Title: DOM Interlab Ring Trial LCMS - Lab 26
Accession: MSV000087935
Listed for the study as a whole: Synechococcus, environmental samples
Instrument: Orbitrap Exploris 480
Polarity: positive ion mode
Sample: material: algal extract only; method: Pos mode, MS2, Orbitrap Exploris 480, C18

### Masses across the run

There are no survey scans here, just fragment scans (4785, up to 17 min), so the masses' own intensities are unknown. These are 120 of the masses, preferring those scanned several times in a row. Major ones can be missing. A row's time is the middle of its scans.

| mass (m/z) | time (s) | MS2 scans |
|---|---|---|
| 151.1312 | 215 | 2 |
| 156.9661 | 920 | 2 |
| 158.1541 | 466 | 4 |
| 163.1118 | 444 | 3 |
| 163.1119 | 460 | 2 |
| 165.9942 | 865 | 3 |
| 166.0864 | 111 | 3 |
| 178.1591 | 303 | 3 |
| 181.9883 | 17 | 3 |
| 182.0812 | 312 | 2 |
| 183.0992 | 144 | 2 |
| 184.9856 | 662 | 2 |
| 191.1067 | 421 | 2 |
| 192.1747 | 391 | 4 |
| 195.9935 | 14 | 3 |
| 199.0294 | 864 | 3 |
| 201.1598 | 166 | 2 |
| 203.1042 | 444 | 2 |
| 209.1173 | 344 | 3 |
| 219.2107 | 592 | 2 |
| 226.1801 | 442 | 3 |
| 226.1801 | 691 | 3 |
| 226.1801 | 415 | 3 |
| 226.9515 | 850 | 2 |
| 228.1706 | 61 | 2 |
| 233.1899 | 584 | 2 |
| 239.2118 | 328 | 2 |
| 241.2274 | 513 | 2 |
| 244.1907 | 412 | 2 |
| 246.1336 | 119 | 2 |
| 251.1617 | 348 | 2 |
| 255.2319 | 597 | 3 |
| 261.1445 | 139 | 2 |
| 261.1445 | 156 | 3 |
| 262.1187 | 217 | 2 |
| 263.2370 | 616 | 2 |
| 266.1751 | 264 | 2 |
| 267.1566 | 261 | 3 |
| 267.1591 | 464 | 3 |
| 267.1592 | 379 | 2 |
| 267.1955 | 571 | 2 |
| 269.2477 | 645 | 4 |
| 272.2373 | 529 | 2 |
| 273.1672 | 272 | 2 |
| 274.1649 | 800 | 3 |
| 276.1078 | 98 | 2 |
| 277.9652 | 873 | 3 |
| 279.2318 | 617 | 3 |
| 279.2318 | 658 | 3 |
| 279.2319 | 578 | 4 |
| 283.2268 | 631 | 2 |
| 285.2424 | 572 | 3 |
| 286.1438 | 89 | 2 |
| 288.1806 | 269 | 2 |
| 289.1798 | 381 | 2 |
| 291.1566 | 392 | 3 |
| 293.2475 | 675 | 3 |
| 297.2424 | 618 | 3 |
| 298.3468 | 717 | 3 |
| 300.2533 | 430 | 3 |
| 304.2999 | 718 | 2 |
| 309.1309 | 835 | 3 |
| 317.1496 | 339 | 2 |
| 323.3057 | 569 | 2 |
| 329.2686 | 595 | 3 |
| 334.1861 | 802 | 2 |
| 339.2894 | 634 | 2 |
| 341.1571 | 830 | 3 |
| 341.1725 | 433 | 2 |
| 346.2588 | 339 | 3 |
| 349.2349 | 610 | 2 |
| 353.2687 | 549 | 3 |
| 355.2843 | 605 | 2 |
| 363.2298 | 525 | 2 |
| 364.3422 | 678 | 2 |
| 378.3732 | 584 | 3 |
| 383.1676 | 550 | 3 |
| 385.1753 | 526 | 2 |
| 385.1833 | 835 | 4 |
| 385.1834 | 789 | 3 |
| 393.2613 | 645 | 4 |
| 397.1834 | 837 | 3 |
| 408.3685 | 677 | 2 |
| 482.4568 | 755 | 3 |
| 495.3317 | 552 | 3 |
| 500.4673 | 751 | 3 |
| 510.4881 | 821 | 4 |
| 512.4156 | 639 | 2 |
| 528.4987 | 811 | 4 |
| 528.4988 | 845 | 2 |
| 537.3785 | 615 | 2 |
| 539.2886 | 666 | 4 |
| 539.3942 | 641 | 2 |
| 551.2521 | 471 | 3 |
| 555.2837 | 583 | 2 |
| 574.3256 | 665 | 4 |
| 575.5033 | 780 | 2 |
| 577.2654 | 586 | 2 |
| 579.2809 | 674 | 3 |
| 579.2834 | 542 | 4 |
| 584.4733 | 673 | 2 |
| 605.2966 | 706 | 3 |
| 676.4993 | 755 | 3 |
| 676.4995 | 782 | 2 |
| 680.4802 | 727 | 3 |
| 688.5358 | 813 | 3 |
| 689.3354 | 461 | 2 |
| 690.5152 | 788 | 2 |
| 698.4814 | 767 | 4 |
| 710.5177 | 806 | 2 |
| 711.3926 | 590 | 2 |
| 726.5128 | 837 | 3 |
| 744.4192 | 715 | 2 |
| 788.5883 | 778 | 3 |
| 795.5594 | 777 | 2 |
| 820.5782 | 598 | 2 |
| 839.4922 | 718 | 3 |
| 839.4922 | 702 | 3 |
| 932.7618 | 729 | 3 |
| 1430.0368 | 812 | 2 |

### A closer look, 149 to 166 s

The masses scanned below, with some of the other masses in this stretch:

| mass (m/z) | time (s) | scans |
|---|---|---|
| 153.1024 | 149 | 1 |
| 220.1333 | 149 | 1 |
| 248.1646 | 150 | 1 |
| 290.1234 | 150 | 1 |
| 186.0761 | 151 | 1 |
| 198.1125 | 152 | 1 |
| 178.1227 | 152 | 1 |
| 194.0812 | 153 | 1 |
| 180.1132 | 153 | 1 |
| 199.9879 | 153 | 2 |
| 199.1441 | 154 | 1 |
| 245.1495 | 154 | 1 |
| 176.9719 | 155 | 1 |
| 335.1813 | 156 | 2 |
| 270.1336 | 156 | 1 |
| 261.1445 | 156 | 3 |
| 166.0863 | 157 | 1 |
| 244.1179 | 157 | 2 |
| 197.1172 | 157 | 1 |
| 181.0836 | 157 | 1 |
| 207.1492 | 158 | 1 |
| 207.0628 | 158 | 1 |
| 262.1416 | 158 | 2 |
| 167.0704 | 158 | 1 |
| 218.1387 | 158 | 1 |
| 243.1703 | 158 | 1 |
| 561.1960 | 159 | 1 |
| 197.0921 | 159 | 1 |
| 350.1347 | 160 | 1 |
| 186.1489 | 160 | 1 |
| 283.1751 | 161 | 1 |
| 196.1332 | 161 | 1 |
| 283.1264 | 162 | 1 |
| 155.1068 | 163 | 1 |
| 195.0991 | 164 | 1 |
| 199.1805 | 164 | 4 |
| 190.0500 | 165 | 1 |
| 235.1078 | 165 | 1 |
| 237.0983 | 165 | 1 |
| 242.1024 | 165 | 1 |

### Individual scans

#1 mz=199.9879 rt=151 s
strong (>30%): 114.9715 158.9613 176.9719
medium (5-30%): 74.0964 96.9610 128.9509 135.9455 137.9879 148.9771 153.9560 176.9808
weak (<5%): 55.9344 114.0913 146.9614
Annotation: Reads as inorganic or metal-containing ion.

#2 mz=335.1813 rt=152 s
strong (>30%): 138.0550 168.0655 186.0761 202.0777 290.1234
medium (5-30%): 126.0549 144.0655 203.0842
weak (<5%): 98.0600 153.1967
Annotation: Tentative composition C14H27N2O7+. Likely class: Organooxygen compounds.
Annotated peaks:
  98.0600 C5H8NO+
  126.0549 C6H8NO2+
  138.0550 C7H8NO2+
  144.0655 C6H10NO3+ (loss of C8H17NO4)
  168.0655 C8H10NO3+
  186.0761 C8H12NO4+ (loss of C6H15NO3)
  290.1234 C12H20NO7+ (loss of C2H7N)

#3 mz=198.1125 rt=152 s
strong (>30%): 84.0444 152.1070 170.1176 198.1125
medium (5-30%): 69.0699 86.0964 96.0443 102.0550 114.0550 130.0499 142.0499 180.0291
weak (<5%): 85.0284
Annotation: The ion is C10H16NO3+. Likely class: Carboxylic acids and derivatives.
Annotated peaks:
  69.0699 C5H9+ (loss of C5H7NO3)
  84.0444 C4H6NO+ (loss of C6H10O2)
  85.0284 C4H5O2+ (loss of C6H11NO)
  86.0964 C5H12N+ (loss of C5H4O3)
  96.0443 C5H6NO+ (loss of C5H10O2)
  102.0550 C4H8NO2+ (loss of C6H8O)
  114.0550 C5H8NO2+ (loss of C5H8O)
  130.0499 C5H8NO3+ (loss of C5H8)
  142.0499 C6H8NO3+ (loss of C4H8)
  152.1070 C9H14NO+ (loss of CH2O2)
  170.1176 C9H16NO2+ (loss of CO)
  198.1125 C10H16NO3+ (precursor)

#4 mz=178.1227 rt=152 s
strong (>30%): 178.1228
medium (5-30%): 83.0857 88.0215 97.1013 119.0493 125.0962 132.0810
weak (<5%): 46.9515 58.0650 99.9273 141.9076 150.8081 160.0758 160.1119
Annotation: Ion C11H16NO+, likely [M+H]+ of C11H15NO; structure open.
Annotated peaks:
  58.0650 C3H8N+ (loss of C8H8O)
  83.0857 C6H11+ (loss of C5H5NO)
  97.1013 C7H13+ (loss of C4H3NO)
  119.0493 C8H7O+ (loss of C3H9N)
  125.0962 C8H13O+ (loss of C3H3N)
  132.0810 C9H10N+ (loss of C2H6O)
  160.1119 C11H14N+ (loss of H2O)
  178.1228 C11H16NO+ (precursor)

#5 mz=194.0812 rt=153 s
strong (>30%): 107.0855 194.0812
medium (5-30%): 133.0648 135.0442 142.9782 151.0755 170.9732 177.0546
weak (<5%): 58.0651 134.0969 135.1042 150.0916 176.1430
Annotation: The ion is C10H12NO3+.
Annotated peaks:
  58.0651 C3H8N+ (loss of C7H4O3)
  107.0855 C8H11+ (loss of C2HNO3)
  133.0648 C9H9O+ (loss of CH3NO2)
  135.0442 C8H7O2+ (loss of C2H5NO)
  150.0916 C9H12NO+ (loss of CO2)
  151.0755 C9H11O2+ (loss of HNCO)
  177.0546 C10H9O3+ (loss of NH3)
  194.0812 C10H12NO3+ (precursor)

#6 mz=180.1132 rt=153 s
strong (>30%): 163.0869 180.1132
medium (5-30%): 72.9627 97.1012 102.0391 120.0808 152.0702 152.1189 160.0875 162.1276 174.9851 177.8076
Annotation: Ion C9H14N3O+, likely [M+H]+ of C9H13N3O; structure open.
Annotated peaks:
  97.1012 C7H13+ (loss of C2HN3O)
  120.0808 C8H10N+ (loss of CH4N2O)
  152.1189 C8H14N3+ (loss of CO)
  163.0869 C9H11N2O+ (loss of NH3)
  180.1132 C9H14N3O+ (precursor)
Chance of each structure for C9H13N3O [M+H]+:
  CC1C(CN)=CC=C2NC(=O)NC21 9%
  6-(2-aminocyclopentyl)-1H-pyrimidin-2-one, NC1CCCC1c1ccnc(=O)[nH]1 9%
  2-(4-aminophenyl)ethylurea, NC(=O)NCCc1ccc(N)cc1 (in silico) 4%
  other 78%

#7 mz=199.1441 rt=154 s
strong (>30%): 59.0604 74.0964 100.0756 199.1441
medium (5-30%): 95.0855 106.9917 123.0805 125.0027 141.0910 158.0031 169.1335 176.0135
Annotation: The ion is C10H19N2O2+.
Annotated peaks:
  59.0604 C2H7N2+ (loss of C8H12O2)
  74.0964 C4H12N+ (loss of C6H7NO2)
  95.0855 C7H11+ (loss of C3H8N2O2)
  100.0756 C5H10NO+ (loss of C5H9NO)
  123.0805 C8H11O+ (loss of C2H8N2O)
  141.0910 C8H13O2+ (loss of C2H6N2)
  169.1335 C9H17N2O+ (loss of CH2O)
  199.1441 C10H19N2O2+ (precursor)

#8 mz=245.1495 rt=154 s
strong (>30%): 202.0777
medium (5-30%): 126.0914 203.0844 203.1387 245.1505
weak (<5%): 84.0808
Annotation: The ion is C11H21N2O4+. This ion alone may not settle the call. Some main peaks are unassigned, so the spectrum may be mixed.

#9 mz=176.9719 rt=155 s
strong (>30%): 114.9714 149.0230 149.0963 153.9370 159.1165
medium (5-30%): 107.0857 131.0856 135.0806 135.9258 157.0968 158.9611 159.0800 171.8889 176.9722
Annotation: Mass differences fit H2O to 158.9611. No formula scored well. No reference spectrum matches.

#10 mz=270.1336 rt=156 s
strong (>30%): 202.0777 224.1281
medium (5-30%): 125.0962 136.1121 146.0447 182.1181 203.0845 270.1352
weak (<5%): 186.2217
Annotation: The ion is C13H20NO5+. This ion alone may not settle the call. Some main peaks are unassigned, so the spectrum may be mixed.

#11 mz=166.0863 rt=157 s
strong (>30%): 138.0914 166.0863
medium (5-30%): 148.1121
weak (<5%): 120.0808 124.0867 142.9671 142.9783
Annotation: The ion is C9H12NO2+.
Annotated peaks:
  120.0808 C8H10N+ (loss of CH2O2)
  138.0914 C8H12NO+ (loss of CO)
  166.0863 C9H12NO2+ (precursor)

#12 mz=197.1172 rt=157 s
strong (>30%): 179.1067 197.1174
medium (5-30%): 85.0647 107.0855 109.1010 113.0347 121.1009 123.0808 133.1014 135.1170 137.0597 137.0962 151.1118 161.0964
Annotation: Mass differences fit H2O to 179.1067, 2 H2O to 161.0964, C2H4O2 to 137.0962, CH2O2 + H2O to 133.1014. By mass alone: 151.1118 C10H15O+, 137.0962 C9H13O+, 137.0597 C8H9O2+, 135.1170 C10H15+, 133.1014 C10H13+, 123.0808 C8H11O+, 121.1009 C9H13+, 109.1010 C8H13+, 107.0855 C8H11+, 85.0647 C5H9O+. No formula scored well. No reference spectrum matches.

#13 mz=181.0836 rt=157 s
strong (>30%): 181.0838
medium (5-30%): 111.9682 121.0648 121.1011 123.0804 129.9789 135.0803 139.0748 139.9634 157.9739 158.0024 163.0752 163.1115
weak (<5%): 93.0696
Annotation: Tentative composition C8H14NaO3+. The call may need more than this one scan.

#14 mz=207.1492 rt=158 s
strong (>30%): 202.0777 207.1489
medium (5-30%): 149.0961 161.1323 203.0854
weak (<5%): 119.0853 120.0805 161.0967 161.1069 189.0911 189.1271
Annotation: By mass alone: 161.1323 C12H17+, 149.0961 C10H13O+. No formula scored well. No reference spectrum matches.

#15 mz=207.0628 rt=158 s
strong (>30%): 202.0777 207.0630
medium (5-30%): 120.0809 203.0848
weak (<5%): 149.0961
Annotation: The ion is C9H12NaO4+. This ion alone may not settle the call.

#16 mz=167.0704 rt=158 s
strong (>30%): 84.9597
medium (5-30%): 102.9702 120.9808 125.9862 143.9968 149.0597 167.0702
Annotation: Ion C9H11O3+, likely [M+H]+ of C9H10O3; structure open. Some main peaks are unassigned, so the spectrum may be mixed.

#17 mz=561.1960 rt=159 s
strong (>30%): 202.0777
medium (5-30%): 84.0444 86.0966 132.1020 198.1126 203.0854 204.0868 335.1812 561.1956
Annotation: By mass alone: 132.1020 C6H14NO2+, 86.0966 C5H12N+, 84.0444 C4H6NO+. Tentative formulas, best first: C27H30N4NaO8+, score 0.11. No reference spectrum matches.

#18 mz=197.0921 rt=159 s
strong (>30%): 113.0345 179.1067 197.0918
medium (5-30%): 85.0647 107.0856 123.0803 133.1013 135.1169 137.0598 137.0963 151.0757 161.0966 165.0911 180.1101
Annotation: Tentative composition C9H13N2O3+.
Annotated peaks:
  85.0647 C5H9O+ (loss of C4H4N2O2)
  107.0856 C8H11+ (loss of CH2N2O3)
  113.0345 C4H5N2O2+ (loss of C5H8O)
  123.0803 C8H11O+ (loss of CH2N2O2)
  137.0598 C8H9O2+ (loss of CH4N2O)
  197.0918 C9H13N2O3+ (precursor)

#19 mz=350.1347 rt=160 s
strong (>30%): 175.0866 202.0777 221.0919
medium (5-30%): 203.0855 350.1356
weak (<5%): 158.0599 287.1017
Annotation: Tentative composition C16H20N3O6+. This ion alone may not settle the call. Some main peaks are unassigned, so the spectrum may be mixed.

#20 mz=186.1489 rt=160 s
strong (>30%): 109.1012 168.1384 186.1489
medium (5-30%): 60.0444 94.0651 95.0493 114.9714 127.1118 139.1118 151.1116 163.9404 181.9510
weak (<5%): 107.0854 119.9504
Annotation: The ion is C10H20NO2+.
Annotated peaks:
  60.0444 C2H6NO+ (loss of C8H14O)
  94.0651 C6H8N+
  95.0493 C6H7O+
  107.0854 C8H11+
  109.1012 C8H13+ (loss of C2H7NO2)
  127.1118 C8H15O+ (loss of C2H5NO)
  139.1118 C9H15O+ (loss of CH5NO)
  151.1116 C10H15O+ (loss of H2O + NH3)
  168.1384 C10H18NO+ (loss of H2O)
  186.1489 C10H20NO2+ (precursor)

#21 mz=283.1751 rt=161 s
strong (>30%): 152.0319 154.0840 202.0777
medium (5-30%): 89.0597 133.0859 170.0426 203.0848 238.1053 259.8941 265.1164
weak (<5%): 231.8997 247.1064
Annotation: The ion is C12H27O7+. A better scan would help confirm this.

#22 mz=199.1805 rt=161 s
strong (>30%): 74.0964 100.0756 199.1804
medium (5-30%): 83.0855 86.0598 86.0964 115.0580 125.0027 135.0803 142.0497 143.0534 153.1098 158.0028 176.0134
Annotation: Ion C11H23N2O+, likely [M+H]+ of C11H22N2O; structure open. Likely class: Organic carbonic acids and derivatives.
Annotated peaks:
  74.0964 C4H12N+ (loss of C7H11NO)
  83.0855 C6H11+ (loss of C5H12N2O)
  86.0598 C4H8NO+ (loss of C7H15N)
  86.0964 C5H12N+ (loss of C6H11NO)
  100.0756 C5H10NO+ (loss of C6H13N)
  199.1804 C11H23N2O+ (precursor)
Chance of each structure for C11H22N2O [M+H]+:
  3-cyclohexyl-1,1-diethylurea, CCN(CC)C(=O)NC1CCCCC1 46%
  other 54%

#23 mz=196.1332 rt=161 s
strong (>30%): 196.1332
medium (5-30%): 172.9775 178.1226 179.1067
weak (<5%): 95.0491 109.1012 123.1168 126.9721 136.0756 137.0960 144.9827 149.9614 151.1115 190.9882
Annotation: The ion is C11H18NO2+.
Annotated peaks:
  95.0491 C6H7O+ (loss of C5H11NO)
  109.1012 C8H13+ (loss of C3H5NO2)
  123.1168 C9H15+ (loss of C2H3NO2)
  136.0756 C8H10NO+ (loss of C3H8O)
  137.0960 C9H13O+ (loss of C2H5NO)
  151.1115 C10H15O+ (loss of CH3NO)
  178.1226 C11H16NO+ (loss of H2O)
  179.1067 C11H15O2+ (loss of NH3)
  196.1332 C11H18NO2+ (precursor)

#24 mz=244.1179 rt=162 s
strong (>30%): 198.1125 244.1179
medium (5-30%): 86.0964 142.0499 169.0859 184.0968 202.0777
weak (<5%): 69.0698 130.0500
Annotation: The ion is C11H18NO5+. Likely class: Carboxylic acids and derivatives.
Annotated peaks:
  69.0698 C5H9+ (loss of C6H9NO5)
  86.0964 C5H12N+ (loss of C6H6O5)
  130.0500 C5H8NO3+ (loss of C6H10O2)
  142.0499 C6H8NO3+ (loss of C5H10O2)
  169.0859 C9H13O3+ (loss of C2H5NO2)
  184.0968 C9H14NO3+ (loss of C2H4O2)
  198.1125 C10H16NO3+ (loss of CH2O2)
  244.1179 C11H18NO5+ (precursor)

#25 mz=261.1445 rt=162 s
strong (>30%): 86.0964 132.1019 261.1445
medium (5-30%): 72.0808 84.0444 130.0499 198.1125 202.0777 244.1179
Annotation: Neutral formula C11H20N2O5 ([M+H]+); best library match gamma-Glutamylleucine, SMILES CC(C)CC(N=C(O)CCC(N)C(=O)O)C(=O)O. A positional isomer or stereoisomer could give the same spectrum. (Carboxylic acids and derivatives).
Annotated peaks:
  84.0444 C4H6NO+ (loss of C7H15NO4)
  86.0964 C5H12N+ (loss of C6H9NO5)
  130.0499 C5H8NO3+ (loss of C6H13NO2)
  132.1019 C6H14NO2+ (loss of C5H7NO3)
  198.1125 C10H16NO3+ (loss of CH5NO2)
  244.1179 C11H18NO5+ (loss of NH3)
  261.1445 C11H21N2O5+ (precursor)

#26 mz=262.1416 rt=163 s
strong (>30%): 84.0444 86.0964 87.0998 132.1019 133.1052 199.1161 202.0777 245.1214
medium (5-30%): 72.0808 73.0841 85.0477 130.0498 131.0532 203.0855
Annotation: By mass alone: 132.1019 C6H14NO2+, 130.0498 C5H8NO3+, 86.0964 C5H12N+, 84.0444 C4H6NO+, 72.0808 C4H10N+. No formula scored well. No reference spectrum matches.

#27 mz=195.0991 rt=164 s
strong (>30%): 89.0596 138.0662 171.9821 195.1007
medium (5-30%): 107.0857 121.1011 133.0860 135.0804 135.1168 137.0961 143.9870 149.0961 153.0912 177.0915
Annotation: Tentative composition C9H16NaO3+. The call may need more than this one scan.
Annotated peaks:
  89.0596 C4H9O2+ (loss of C5H7NaO)
  107.0857 C8H11+
  121.1011 C9H13+
  133.0860 C6H13O3+ (loss of C3H3Na)
  135.0804 C9H11O+
  137.0961 C9H13O+
  153.0912 C9H13O2+
  195.1007 C9H16NaO3+ (precursor)

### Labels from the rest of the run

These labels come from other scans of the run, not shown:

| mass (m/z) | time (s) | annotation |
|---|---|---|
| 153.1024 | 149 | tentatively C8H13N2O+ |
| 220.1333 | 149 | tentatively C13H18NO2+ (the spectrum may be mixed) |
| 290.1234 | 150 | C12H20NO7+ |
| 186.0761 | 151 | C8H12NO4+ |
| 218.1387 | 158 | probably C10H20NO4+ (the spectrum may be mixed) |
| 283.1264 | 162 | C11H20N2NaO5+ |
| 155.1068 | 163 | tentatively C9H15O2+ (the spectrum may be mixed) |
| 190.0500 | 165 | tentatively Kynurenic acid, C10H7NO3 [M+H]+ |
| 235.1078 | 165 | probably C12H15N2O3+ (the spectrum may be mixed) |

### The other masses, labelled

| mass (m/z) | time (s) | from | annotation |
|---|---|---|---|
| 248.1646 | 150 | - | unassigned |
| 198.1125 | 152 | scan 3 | C10H16NO3+ |
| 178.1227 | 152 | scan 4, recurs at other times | probably C11H15NO [M+H]+ (perhaps background, or a peak's tail) |
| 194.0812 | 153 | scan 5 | C10H12NO3+ |
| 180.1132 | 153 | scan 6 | probably C9H13N3O [M+H]+ |
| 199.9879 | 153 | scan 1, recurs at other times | probably an inorganic or metal-containing ion (perhaps background, or a peak's tail) |
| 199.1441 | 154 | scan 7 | C10H19N2O2+ |
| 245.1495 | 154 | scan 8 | probably C11H21N2O4+ (the spectrum may be mixed) |
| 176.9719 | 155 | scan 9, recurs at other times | unassigned (perhaps background, or a peak's tail) |
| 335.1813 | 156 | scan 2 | tentatively C14H27N2O7+ |
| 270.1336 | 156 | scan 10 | probably C13H20NO5+ (the spectrum may be mixed) |
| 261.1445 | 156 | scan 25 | putatively gamma-Glutamylleucine or an isomer, C11H20N2O5 [M+H]+ |
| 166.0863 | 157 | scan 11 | C9H12NO2+ |
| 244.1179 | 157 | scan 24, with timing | probably [M+H-NH3]+ of the molecule that gives 261.1445 (putatively gamma-Glutamylleucine or an isomer) |
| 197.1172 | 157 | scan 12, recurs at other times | unassigned (perhaps background, or a peak's tail) |
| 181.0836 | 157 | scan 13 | tentatively C8H14NaO3+ |
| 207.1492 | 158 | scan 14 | unassigned |
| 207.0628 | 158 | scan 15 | probably C9H12NaO4+ |
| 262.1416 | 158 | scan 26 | unassigned |
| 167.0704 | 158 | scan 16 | probably C9H10O3 [M+H]+ (the spectrum may be mixed) |
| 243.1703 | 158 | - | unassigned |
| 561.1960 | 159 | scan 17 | unassigned |
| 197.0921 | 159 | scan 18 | tentatively C9H13N2O3+ |
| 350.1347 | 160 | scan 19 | tentatively C16H20N3O6+ (the spectrum may be mixed) |
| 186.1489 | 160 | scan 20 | C10H20NO2+ |
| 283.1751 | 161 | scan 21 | probably C12H27O7+ |
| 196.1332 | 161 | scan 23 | C11H18NO2+ |
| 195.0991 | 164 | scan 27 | tentatively C9H16NaO3+ |
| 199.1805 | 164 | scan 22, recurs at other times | probably C11H22N2O [M+H]+ (perhaps background, or a peak's tail) |
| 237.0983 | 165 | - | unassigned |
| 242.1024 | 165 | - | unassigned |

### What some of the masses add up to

- At 156 s, 2 masses probably come from one molecule, putatively gamma-Glutamylleucine or an isomer (C11H20N2O5): 261.1445 [M+H]+ and 244.1179 [M+H-NH3]+.